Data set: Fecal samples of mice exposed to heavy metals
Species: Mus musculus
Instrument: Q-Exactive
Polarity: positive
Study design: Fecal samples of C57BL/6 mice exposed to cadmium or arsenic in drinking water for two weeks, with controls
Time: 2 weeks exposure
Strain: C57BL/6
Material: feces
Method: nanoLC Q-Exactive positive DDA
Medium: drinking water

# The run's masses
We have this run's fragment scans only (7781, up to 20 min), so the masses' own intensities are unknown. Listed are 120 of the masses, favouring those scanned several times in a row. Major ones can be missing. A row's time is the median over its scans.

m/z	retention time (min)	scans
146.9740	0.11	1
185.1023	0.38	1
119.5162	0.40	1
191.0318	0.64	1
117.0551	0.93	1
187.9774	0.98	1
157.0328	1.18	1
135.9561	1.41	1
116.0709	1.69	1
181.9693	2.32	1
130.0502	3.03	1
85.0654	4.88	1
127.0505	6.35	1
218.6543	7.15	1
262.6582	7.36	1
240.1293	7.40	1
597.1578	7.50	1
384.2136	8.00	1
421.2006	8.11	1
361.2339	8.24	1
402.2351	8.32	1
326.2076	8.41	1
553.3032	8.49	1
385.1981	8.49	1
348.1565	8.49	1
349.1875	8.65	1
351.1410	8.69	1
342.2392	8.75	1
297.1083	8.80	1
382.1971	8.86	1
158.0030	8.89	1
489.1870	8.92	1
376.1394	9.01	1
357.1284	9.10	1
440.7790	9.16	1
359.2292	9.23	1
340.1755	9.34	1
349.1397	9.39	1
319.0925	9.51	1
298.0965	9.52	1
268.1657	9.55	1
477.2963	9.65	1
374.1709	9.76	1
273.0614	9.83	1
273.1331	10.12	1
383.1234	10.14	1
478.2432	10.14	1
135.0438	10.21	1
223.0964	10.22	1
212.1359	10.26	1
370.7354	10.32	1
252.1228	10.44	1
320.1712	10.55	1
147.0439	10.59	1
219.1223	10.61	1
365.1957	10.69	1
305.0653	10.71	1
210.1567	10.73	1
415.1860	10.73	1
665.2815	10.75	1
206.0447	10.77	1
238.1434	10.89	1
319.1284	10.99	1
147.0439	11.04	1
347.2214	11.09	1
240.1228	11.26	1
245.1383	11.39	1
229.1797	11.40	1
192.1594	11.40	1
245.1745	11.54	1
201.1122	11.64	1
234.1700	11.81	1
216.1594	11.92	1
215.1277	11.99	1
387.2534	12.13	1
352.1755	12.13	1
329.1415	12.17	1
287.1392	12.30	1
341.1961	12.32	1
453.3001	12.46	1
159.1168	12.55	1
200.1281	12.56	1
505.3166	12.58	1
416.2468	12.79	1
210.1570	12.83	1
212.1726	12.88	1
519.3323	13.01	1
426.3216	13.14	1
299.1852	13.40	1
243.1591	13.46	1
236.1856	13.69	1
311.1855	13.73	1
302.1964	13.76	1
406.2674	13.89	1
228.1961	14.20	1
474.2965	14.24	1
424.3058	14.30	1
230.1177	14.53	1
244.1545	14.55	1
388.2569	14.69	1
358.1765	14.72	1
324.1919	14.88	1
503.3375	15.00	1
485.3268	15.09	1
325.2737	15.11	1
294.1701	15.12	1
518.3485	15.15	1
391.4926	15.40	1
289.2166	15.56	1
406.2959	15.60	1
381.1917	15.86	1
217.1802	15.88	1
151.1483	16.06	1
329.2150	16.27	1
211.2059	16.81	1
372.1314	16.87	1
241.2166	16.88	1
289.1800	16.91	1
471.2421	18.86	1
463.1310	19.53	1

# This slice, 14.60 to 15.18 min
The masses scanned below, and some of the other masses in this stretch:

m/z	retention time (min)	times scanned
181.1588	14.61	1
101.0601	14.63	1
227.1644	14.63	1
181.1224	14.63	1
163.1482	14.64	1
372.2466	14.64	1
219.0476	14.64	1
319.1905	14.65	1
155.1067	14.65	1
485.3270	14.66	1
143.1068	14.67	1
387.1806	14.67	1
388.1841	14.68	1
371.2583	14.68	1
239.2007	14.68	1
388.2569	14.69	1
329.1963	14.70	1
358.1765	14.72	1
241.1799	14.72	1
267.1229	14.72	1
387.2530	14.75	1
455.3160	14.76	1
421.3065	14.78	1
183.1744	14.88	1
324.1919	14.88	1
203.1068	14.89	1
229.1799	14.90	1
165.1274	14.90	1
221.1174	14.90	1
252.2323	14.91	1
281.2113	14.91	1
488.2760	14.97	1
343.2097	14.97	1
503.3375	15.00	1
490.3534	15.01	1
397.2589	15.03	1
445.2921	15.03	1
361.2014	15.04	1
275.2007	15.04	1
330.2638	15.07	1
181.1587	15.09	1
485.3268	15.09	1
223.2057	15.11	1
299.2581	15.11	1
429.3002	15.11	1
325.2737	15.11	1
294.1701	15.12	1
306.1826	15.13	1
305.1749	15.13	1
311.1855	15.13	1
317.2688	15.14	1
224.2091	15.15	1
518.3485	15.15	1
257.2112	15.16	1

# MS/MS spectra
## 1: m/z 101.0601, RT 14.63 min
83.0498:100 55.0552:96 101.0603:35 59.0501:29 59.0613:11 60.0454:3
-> Ion formula C5H9O2+; adduct and structure open. Class: Lactones. Possibly formed in the source.
Peak assignments: 55.0552 = C4H7+ (CH2O2 lost); 59.0501 = C3H7O+ (C2H2O lost); 83.0498 = C5H7O+ (H2O lost); 101.0603 = C5H9O2+ precursor

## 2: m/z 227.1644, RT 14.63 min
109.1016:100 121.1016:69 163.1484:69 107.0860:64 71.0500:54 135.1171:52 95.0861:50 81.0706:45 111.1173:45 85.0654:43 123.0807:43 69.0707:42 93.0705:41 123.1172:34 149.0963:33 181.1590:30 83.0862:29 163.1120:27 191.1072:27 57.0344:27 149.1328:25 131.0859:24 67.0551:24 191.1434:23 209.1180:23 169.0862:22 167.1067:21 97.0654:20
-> Ion formula C13H23O3+; adduct and structure open.
Peak assignments: 57.0344 = C3H5O+ (C10H18O2 lost); 67.0551 = C5H7+ (C8H16O3 lost); 69.0707 = C5H9+ (C8H14O3 lost); 71.0500 = C4H7O+ (C9H16O2 lost); 81.0706 = C6H9+ (C7H14O3 lost); 83.0862 = C6H11+ (C7H12O3 lost); 85.0654 = C5H9O+ (C8H14O2 lost); 93.0705 = C7H9+ (C6H14O3 lost); 95.0861 = C7H11+ (C6H12O3 lost); 97.0654 = C6H9O+ (C7H14O2 lost); 107.0860 = C8H11+ (C5H12O3 lost); 109.1016 = C8H13+ (C5H10O3 lost); 111.1173 = C8H15+ (C5H8O3 lost); 121.1016 = C9H13+ (C4H10O3 lost); 123.0807 = C8H11O+ (C5H12O2 lost); 123.1172 = C9H15+ (C4H8O3 lost); 131.0859 = C10H11+; 135.1171 = C10H15+ (C3H8O3 lost); 149.0963 = C10H13O+; 149.1328 = C11H17+ (C2H6O3 lost); 163.1120 = C11H15O+; 163.1484 = C12H19+ (CH2O2 + H2O lost); 167.1067 = C10H15O2+ (C3H8O lost); 169.0862 = C9H13O3+ (C4H10 lost); 181.1590 = C12H21O+ (CH2O2 lost); 191.1434 = C13H19O+ (2 H2O lost)

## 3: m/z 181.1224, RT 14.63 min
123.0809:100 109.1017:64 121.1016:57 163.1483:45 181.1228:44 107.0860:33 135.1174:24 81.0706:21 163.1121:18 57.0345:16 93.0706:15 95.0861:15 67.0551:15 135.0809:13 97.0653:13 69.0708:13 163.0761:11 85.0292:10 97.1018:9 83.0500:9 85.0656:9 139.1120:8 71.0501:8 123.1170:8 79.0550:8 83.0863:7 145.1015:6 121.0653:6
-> Ion formula C11H17O2+; adduct and structure open.
Peak assignments: 57.0345 = C3H5O+ (C8H12O lost); 67.0551 = C5H7+ (C6H10O2 lost); 69.0708 = C5H9+ (C6H8O2 lost); 71.0501 = C4H7O+ (C7H10O lost); 79.0550 = C6H7+ (C5H10O2 lost); 81.0706 = C6H9+ (C5H8O2 lost); 83.0500 = C5H7O+ (C6H10O lost); 83.0863 = C6H11+ (C5H6O2 lost); 85.0292 = C4H5O2+ (C7H12 lost); 85.0656 = C5H9O+ (C6H8O lost); 93.0706 = C7H9+ (C4H8O2 lost); 95.0861 = C7H11+ (C4H6O2 lost); 97.0653 = C6H9O+ (C5H8O lost); 97.1018 = C7H13+ (C4H4O2 lost); 107.0860 = C8H11+ (C3H6O2 lost); 109.1017 = C8H13+ (C3H4O2 lost); 121.0653 = C8H9O+ (C3H8O lost); 121.1016 = C9H13+ (C2H4O2 lost); 123.0809 = C8H11O+ (C3H6O lost); 123.1170 = C9H15+ (C2H2O2 lost); 135.0809 = C9H11O+ (C2H6O lost); 135.1174 = C10H15+ (CH2O2 lost); 139.1120 = C9H15O+ (C2H2O lost); 145.1015 = C11H13+ (2 H2O lost); 163.1121 = C11H15O+ (H2O lost); 181.1228 = C11H17O2+ precursor

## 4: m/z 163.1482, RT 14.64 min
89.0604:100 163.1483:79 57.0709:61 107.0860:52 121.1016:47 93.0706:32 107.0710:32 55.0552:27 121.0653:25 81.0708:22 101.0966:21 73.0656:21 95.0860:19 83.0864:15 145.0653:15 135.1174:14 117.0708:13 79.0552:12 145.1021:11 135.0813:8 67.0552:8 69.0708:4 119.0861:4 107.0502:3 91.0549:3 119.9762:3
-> Ion formula C12H19+; adduct and structure open. Possibly formed in the source.
Peak assignments: 55.0552 = C4H7+ (C8H12 lost); 57.0709 = C4H9+ (C8H10 lost); 67.0552 = C5H7+ (C7H12 lost); 69.0708 = C5H9+ (C7H10 lost); 79.0552 = C6H7+ (C6H12 lost); 81.0708 = C6H9+ (C6H10 lost); 83.0864 = C6H11+ (C6H8 lost); 93.0706 = C7H9+ (C5H10 lost); 95.0860 = C7H11+ (C5H8 lost); 107.0860 = C8H11+ (C4H8 lost); 121.1016 = C9H13+ (C3H6 lost); 135.1174 = C10H15+ (C2H4 lost); 163.1483 = C12H19+ precursor

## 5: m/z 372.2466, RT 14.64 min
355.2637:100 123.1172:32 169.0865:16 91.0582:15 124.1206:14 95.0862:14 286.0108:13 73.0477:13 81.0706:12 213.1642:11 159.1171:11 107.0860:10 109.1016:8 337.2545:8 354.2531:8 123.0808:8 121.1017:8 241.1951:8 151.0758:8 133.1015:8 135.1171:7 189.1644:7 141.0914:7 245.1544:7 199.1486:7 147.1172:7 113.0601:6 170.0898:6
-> Low-mass fragments fit 159.1171 C12H15+, 147.1172 C11H15+, 135.1171 C10H15+, 133.1015 C10H13+, 123.1172 C9H15+, 121.1017 C9H13+, 109.1016 C8H13+, 107.0860 C8H11+, 95.0862 C7H11+, 81.0706 C6H9+.

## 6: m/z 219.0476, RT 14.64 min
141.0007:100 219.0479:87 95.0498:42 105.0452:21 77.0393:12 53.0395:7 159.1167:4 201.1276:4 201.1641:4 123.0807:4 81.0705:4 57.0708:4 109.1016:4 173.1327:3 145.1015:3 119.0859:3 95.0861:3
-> [M+H]+ of C12H10O2S, probably Diphenylsulfone, O=S(=O)(c1ccccc1)c1ccccc1. Class: Benzene and substituted derivatives.
Peak assignments: 53.0395 = C4H5+ (C8H6O2S lost); 77.0393 = C6H5+ phenyl; 95.0498 = C6H7O+ (C6H4OS lost); 141.0007 = C6H5O2S+ from *S(=O)(=O)c1ccccc1; 219.0479 = C12H11O2S+ precursor
Structure candidates for C12H10O2S [M+H]+, most likely first: Diphenylsulfone, O=S(=O)(c1ccccc1)c1ccccc1, p=0.71; none of these, p=0.29

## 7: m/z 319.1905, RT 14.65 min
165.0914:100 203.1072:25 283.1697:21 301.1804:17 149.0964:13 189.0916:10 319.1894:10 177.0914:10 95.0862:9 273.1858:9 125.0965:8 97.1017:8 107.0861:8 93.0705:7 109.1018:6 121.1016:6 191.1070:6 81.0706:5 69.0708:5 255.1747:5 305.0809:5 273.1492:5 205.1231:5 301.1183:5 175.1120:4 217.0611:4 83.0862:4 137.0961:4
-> Ion formula C19H27O4+; adduct and structure open.
Peak assignments: 69.0708 = C5H9+; 81.0706 = C6H9+; 83.0862 = C6H11+; 93.0705 = C7H9+; 95.0862 = C7H11+; 97.1017 = C7H13+; 107.0861 = C8H11+; 109.1018 = C8H13+; 121.1016 = C9H13+ (C10H14O4 lost); 125.0965 = C8H13O+ (C11H14O3 lost); 137.0961 = C9H13O+ (C10H14O3 lost); 149.0964 = C10H13O+ (C9H14O3 lost); 165.0914 = C10H13O2+ (C9H14O2 lost); 175.1120 = C12H15O+ (C7H12O3 lost); 177.0914 = C11H13O2+ (C8H14O2 lost); 189.0916 = C12H13O2+ (C7H14O2 lost); 191.1070 = C12H15O2+ (C7H12O2 lost); 203.1072 = C13H15O2+ (C6H12O2 lost); 205.1231 = C13H17O2+ (C6H10O2 lost); 255.1747 = C18H23O+ (CH2O2 + H2O lost); 273.1492 = C17H21O3+ (C2H6O lost); 273.1858 = C18H25O2+ (CH2O2 lost); 283.1697 = C19H23O2+ (2 H2O lost); 301.1804 = C19H25O3+ (H2O lost); 319.1894 = C19H27O4+ precursor

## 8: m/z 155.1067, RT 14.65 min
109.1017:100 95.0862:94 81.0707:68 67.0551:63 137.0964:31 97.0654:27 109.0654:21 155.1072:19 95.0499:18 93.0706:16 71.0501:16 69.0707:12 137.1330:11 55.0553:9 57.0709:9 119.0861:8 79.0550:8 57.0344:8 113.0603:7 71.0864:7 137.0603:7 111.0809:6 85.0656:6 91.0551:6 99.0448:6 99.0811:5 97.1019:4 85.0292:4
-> Ion formula C9H15O2+; adduct and structure open. Possibly formed in the source.
Peak assignments: 55.0553 = C4H7+ (C5H8O2 lost); 57.0344 = C3H5O+ (C6H10O lost); 57.0709 = C4H9+ (C5H6O2 lost); 67.0551 = C5H7+ (C4H8O2 lost); 69.0707 = C5H9+ (C4H6O2 lost); 71.0501 = C4H7O+ (C5H8O lost); 71.0864 = C5H11+ (C4H4O2 lost); 79.0550 = C6H7+ (C3H8O2 lost); 81.0707 = C6H9+ (C3H6O2 lost); 85.0292 = C4H5O2+ (C5H10 lost); 85.0656 = C5H9O+ (C4H6O lost); 91.0551 = C7H7+; 93.0706 = C7H9+ (C2H6O2 lost); 95.0499 = C6H7O+ (C3H8O lost); 95.0862 = C7H11+ (C2H4O2 lost); 97.0654 = C6H9O+ (C3H6O lost); 97.1019 = C7H13+ (C2H2O2 lost); 99.0448 = C5H7O2+ (C4H8 lost); 99.0811 = C6H11O+ (C3H4O lost); 109.0654 = C7H9O+ (C2H6O lost); 109.1017 = C8H13+ (CH2O2 lost); 111.0809 = C7H11O+ (C2H4O lost); 113.0603 = C6H9O2+ (C3H6 lost); 119.0861 = C9H11+ (2 H2O lost); 137.0964 = C9H13O+ (H2O lost); 155.1072 = C9H15O2+ precursor

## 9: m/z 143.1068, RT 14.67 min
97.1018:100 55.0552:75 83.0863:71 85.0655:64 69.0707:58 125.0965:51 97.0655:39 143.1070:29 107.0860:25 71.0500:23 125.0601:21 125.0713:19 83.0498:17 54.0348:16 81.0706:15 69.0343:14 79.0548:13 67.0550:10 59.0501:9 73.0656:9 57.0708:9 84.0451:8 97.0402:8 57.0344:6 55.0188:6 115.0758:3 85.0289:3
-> C8H15O2+; most likely C8H14O2 as [M+H]+. No structure assigned.
Peak assignments: 55.0188 = C3H3O+ (C5H12O lost); 55.0552 = C4H7+ (C4H8O2 lost); 57.0344 = C3H5O+ (C5H10O lost); 57.0708 = C4H9+ (C4H6O2 lost); 59.0501 = C3H7O+ (C5H8O lost); 67.0550 = C5H7+ (C3H8O2 lost); 69.0343 = C4H5O+ (C4H10O lost); 69.0707 = C5H9+ (C3H6O2 lost); 71.0500 = C4H7O+ (C4H8O lost); 73.0656 = C4H9O+ (C4H6O lost); 79.0548 = C6H7+; 81.0706 = C6H9+ (C2H6O2 lost); 83.0498 = C5H7O+ (C3H8O lost); 83.0863 = C6H11+ (C2H4O2 lost); 85.0655 = C5H9O+ (C3H6O lost); 97.0655 = C6H9O+ (C2H6O lost); 97.1018 = C7H13+ (CH2O2 lost); 107.0860 = C8H11+ (2 H2O lost); 125.0965 = C8H13O+ (H2O lost); 143.1070 = C8H15O2+ precursor

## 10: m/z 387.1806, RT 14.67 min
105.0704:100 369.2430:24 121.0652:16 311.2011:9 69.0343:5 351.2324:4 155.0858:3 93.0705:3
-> C22H27O6+; most likely C22H26O6 as [M+H]+. No structure assigned.
Peak assignments: 69.0343 = C4H5O+; 105.0704 = C8H9+; 121.0652 = C8H9O+
Structure candidates for C22H26O6 [M+H]+, most likely first: Cc1ccc(C2OC3COC(c4ccc(C)cc4)OC3C(C(O)CO)O2)cc1, p=0.51; Cc1ccc(C2OCC(C3OC(c4ccc(C)cc4)OC3C(O)CO)O2)cc1, p=0.05; Cc1ccc(C2OCC(C(O)C(O)C3COC(c4ccc(C)cc4)O3)O2)cc1, p=0.04; none of these, p=0.40

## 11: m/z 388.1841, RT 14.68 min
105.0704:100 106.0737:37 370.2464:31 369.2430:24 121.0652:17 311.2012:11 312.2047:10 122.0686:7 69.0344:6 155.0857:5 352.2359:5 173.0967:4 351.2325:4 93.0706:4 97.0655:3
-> C22H27O6+; most likely C22H26O6 as [M+H]+. No structure assigned. The selected precursor is its M+1 isotope peak.

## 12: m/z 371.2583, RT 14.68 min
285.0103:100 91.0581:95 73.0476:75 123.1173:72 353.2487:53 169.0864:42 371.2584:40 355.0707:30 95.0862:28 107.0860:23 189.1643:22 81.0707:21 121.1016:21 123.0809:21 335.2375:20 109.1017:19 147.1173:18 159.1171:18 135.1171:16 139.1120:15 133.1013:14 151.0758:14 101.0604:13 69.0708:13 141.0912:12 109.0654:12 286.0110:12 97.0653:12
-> Ion formula C24H35O3+; adduct and structure open.
Peak assignments: 69.0708 = C5H9+; 81.0707 = C6H9+; 95.0862 = C7H11+; 97.0653 = C6H9O+; 101.0604 = C5H9O2+; 107.0860 = C8H11+; 109.0654 = C7H9O+; 109.1017 = C8H13+; 121.1016 = C9H13+; 123.0809 = C8H11O+; 123.1173 = C9H15+; 133.1013 = C10H13+; 135.1171 = C10H15+; 139.1120 = C9H15O+; 141.0912 = C8H13O2+; 147.1173 = C11H15+; 151.0758 = C9H11O2+; 159.1171 = C12H15+; 169.0864 = C9H13O3+; 189.1643 = C14H21+ (C10H14O3 lost); 335.2375 = C24H31O+ (2 H2O lost); 353.2487 = C24H33O2+ (H2O lost); 371.2584 = C24H35O3+ precursor

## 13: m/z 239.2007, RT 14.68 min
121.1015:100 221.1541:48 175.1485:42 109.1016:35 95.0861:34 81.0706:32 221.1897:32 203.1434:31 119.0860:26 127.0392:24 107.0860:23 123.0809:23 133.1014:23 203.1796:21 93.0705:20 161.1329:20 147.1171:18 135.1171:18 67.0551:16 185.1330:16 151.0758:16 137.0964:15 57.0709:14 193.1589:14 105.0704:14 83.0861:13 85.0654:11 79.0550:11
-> C15H27O2+; most likely C15H26O2 as [M+H]+. No structure assigned.
Peak assignments: 57.0709 = C4H9+ (C11H18O2 lost); 67.0551 = C5H7+ (C10H20O2 lost); 79.0550 = C6H7+ (C9H20O2 lost); 81.0706 = C6H9+ (C9H18O2 lost); 83.0861 = C6H11+ (C9H16O2 lost); 85.0654 = C5H9O+ (C10H18O lost); 93.0705 = C7H9+ (C8H18O2 lost); 95.0861 = C7H11+ (C8H16O2 lost); 105.0704 = C8H9+; 107.0860 = C8H11+ (C7H16O2 lost); 109.1016 = C8H13+ (C7H14O2 lost); 119.0860 = C9H11+; 121.1015 = C9H13+ (C6H14O2 lost); 123.0809 = C8H11O+ (C7H16O lost); 135.1171 = C10H15+ (C5H12O2 lost); 137.0964 = C9H13O+ (C6H14O lost); 161.1329 = C12H17+; 175.1485 = C13H19+; 193.1589 = C13H21O+ (C2H6O lost); 203.1796 = C15H23+ (2 H2O lost); 221.1897 = C15H25O+ (H2O lost)

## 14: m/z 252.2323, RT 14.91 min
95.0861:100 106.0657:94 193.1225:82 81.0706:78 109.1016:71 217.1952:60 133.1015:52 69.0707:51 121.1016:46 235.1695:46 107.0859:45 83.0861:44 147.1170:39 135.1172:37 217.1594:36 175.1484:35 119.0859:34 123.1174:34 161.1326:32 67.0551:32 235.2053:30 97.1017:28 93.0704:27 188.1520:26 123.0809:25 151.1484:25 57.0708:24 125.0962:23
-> Best ion formula, uncertain: C16H30NO+.
Peak assignments: 57.0708 = C4H9+ (C12H21NO lost); 67.0551 = C5H7+ (C11H23NO lost); 69.0707 = C5H9+ (C11H21NO lost); 81.0706 = C6H9+ (C10H21NO lost); 83.0861 = C6H11+ (C10H19NO lost); 93.0704 = C7H9+ (C9H21NO lost); 95.0861 = C7H11+ (C9H19NO lost); 97.1017 = C7H13+ (C9H17NO lost); 106.0657 = C7H8N+; 107.0859 = C8H11+ (C8H19NO lost); 109.1016 = C8H13+ (C8H17NO lost); 119.0859 = C9H11+; 121.1016 = C9H13+ (C7H17NO lost); 123.0809 = C8H11O+ (C8H19N lost); 123.1174 = C9H15+ (C7H15NO lost); 125.0962 = C8H13O+ (C8H17N lost); 133.1015 = C10H13+; 135.1172 = C10H15+ (C6H15NO lost); 151.1484 = C11H19+ (C5H11NO lost); 175.1484 = C13H19+; 217.1952 = C16H25+ (H2O + NH3 lost); 235.2053 = C16H27O+ (NH3 lost)

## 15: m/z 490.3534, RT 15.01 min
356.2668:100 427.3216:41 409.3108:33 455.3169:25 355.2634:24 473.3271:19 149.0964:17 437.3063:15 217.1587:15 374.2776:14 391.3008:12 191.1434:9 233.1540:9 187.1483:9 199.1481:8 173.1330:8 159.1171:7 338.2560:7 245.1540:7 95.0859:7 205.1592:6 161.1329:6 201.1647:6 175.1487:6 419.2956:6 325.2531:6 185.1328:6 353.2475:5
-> C29H48NO5+; most likely C29H44O5 as [M+NH4]+. No structure assigned.
Peak assignments: 95.0859 = C7H11+; 149.0964 = C10H13O+; 159.1171 = C12H15+; 161.1329 = C12H17+; 173.1330 = C13H17+; 175.1487 = C13H19+; 185.1328 = C14H17+; 187.1483 = C14H19+; 191.1434 = C13H19O+; 199.1481 = C15H19+; 201.1647 = C15H21+; 205.1592 = C14H21O+; 217.1587 = C15H21O+; 233.1540 = C15H21O2+; 245.1540 = C16H21O2+; 325.2531 = C23H33O+ (C6H15NO4 lost); 355.2634 = C24H35O2+ (C5H13NO3 lost); 391.3008 = C28H39O+; 409.3108 = C28H41O2+; 419.2956 = C29H39O2+; 427.3216 = C28H43O3+ (CH5NO2 lost); 437.3063 = C29H41O3+ (2 H2O + NH3 lost); 455.3169 = C29H43O4+ (H2O + NH3 lost); 473.3271 = C29H45O5+ (NH3 lost)

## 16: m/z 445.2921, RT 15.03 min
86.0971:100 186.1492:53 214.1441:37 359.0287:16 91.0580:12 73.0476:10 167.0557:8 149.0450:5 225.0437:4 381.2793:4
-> Tentatively Subenniatin A, CC(C)C(O)C(=O)N(C)C(C(=O)OC(C(=O)N(C)C(C(=O)O)C(C)C)C(C)C)C(C)C (C22H40N2O7, [M+H]+).
Peak assignments: 86.0971 = C5H12N+; 149.0450 = C5H9O5+; 167.0557 = C5H11O6+; 186.1492 = C10H20NO2+; 214.1441 = C11H20NO3+
Structure candidates for C22H40N2O7 [M+H]+, most likely first: Subenniatin A, CC(C)C(O)C(=O)N(C)C(C(=O)OC(C(=O)N(C)C(C(=O)O)C(C)C)C(C)C)C(C)C, p=0.58; none of these, p=0.42

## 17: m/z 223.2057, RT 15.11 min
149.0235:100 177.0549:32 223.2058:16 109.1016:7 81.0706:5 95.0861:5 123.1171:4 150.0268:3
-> Ion formula C15H27O+; adduct and structure open. Much of the strong signal is not assigned to this ion.

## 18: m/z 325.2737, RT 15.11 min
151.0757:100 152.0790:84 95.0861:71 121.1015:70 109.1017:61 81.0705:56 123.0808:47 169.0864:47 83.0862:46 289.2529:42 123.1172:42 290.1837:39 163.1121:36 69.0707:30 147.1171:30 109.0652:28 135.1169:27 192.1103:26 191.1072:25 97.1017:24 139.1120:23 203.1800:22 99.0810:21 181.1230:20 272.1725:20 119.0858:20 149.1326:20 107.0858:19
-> C20H37O3+; most likely C20H36O3 as [M+H]+. No structure assigned.
Peak assignments: 69.0707 = C5H9+; 81.0705 = C6H9+; 83.0862 = C6H11+; 95.0861 = C7H11+; 97.1017 = C7H13+; 99.0810 = C6H11O+; 107.0858 = C8H11+; 109.0652 = C7H9O+; 109.1017 = C8H13+; 119.0858 = C9H11+; 121.1015 = C9H13+; 123.0808 = C8H11O+; 123.1172 = C9H15+; 135.1169 = C10H15+ (C10H22O3 lost); 139.1120 = C9H15O+ (C11H22O2 lost); 147.1171 = C11H15+; 149.1326 = C11H17+ (C9H20O3 lost); 151.0757 = C9H11O2+; 163.1121 = C11H15O+; 169.0864 = C9H13O3+ (C11H24 lost); 181.1230 = C11H17O2+ (C9H20O lost); 289.2529 = C20H33O+ (2 H2O lost)

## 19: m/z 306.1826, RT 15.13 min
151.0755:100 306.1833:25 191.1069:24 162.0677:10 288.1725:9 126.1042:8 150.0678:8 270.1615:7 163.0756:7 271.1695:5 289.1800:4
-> Tentative formulas, best first: C16H24N3O3+, score 0.68. If right, neutral C16H23N3O3, [M+H]+. Assuming C16H24N3O3+: assigned ions: 288.1725 C16H22N3O2+, 270.1615 C16H20N3O+, 191.1069 C12H15O2+, 163.0756 C10H11O2+, 162.0677 C8H8N3O+, 151.0755 C9H11O2+.

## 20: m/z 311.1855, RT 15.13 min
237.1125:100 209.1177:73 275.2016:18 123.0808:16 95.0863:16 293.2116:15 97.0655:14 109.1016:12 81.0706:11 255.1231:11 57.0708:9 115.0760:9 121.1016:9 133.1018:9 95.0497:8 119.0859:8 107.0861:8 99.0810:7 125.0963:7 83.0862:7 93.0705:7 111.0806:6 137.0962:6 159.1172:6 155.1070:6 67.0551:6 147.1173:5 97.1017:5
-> C17H27O5+; most likely C17H26O5 as [M+H]+. No structure assigned.
Peak assignments: 57.0708 = C4H9+; 67.0551 = C5H7+; 81.0706 = C6H9+; 83.0862 = C6H11+; 93.0705 = C7H9+; 95.0497 = C6H7O+; 95.0863 = C7H11+; 97.0655 = C6H9O+; 97.1017 = C7H13+; 99.0810 = C6H11O+; 107.0861 = C8H11+; 109.1016 = C8H13+; 111.0806 = C7H11O+; 115.0760 = C6H11O2+ (C11H16O3 lost); 119.0859 = C9H11+ (C8H16O5 lost); 121.1016 = C9H13+ (C8H14O5 lost); 123.0808 = C8H11O+ (C9H16O4 lost); 125.0963 = C8H13O+ (C9H14O4 lost); 133.1018 = C10H13+ (C7H14O5 lost); 137.0962 = C9H13O+ (C8H14O4 lost); 147.1173 = C11H15+ (C6H12O5 lost); 155.1070 = C9H15O2+ (C8H12O3 lost); 159.1172 = C12H15+ (C5H12O5 lost); 209.1177 = C12H17O3+ (C5H10O2 lost); 237.1125 = C13H17O4+ (C4H10O lost); 255.1231 = C13H19O5+ (C4H8 lost)

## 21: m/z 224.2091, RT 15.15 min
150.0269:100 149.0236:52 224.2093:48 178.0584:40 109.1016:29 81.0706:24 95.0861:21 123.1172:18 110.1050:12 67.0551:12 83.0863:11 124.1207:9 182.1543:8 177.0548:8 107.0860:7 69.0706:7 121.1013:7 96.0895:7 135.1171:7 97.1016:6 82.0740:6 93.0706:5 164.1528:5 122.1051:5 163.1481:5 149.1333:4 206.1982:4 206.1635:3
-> Ion formula C15H27O+; adduct and structure open. The selected precursor is its M+1 isotope peak.

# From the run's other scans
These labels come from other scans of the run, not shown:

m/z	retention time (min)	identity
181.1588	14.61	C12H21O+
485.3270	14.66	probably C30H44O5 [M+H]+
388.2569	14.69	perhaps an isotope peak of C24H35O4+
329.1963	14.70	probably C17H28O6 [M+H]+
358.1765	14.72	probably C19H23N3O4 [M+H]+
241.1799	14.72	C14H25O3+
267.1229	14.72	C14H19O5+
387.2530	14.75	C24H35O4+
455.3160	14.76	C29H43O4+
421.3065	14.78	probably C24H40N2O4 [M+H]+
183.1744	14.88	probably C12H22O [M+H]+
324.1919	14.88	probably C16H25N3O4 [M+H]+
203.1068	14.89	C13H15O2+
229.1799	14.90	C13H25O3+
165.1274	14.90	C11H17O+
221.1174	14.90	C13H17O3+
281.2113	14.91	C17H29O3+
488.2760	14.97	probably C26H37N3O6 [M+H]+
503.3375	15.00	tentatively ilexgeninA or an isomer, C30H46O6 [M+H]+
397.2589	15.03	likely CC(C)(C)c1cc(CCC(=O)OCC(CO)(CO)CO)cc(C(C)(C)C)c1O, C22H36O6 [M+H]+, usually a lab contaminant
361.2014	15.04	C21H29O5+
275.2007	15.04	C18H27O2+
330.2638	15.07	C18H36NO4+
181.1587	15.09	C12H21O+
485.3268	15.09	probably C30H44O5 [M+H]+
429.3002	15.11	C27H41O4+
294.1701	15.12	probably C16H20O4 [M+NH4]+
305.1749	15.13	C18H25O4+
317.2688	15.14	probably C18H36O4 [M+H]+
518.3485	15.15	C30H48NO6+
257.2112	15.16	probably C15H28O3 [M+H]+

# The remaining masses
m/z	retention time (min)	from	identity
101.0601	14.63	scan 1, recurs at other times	C5H9O2+ (perhaps background, or a peak's tail)
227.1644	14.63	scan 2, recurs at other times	C13H23O3+ (perhaps background, or a peak's tail)
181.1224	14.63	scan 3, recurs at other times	C11H17O2+ (perhaps background, or a peak's tail)
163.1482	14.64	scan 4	probably C12H19+
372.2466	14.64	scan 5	no label
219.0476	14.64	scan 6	likely Diphenylsulfone, C12H10O2S [M+H]+, usually a lab contaminant
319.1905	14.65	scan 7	C19H27O4+
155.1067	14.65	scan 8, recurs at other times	C9H15O2+ (perhaps background, or a peak's tail)
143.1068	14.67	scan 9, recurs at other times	probably C8H14O2 [M+H]+ (perhaps background, or a peak's tail)
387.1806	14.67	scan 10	probably C22H26O6 [M+H]+
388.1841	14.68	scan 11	perhaps an isotope peak of C22H27O6+
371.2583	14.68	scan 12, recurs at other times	C24H35O3+ (perhaps background, or a peak's tail)
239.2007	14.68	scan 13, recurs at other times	probably C15H26O2 [M+H]+ (perhaps background, or a peak's tail)
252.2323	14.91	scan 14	tentatively C16H30NO+
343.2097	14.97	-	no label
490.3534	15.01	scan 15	probably C29H44O5 [M+NH4]+
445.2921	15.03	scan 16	tentatively Subenniatin A, C22H40N2O7 [M+H]+
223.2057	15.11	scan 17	probably C15H27O+ (the spectrum may be mixed)
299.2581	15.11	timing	probably [M+H-H2O]+ of the molecule that gives 317.2688 (C18H36O4)
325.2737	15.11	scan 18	probably C20H36O3 [M+H]+
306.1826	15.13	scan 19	no label
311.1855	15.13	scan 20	probably C17H26O5 [M+H]+
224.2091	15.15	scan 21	perhaps an isotope peak of C15H27O+

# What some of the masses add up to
- At 15.14 min, 2 masses probably come from one molecule, C18H36O4: 317.2688 [M+H]+ and 299.2581 [M+H-H2O]+.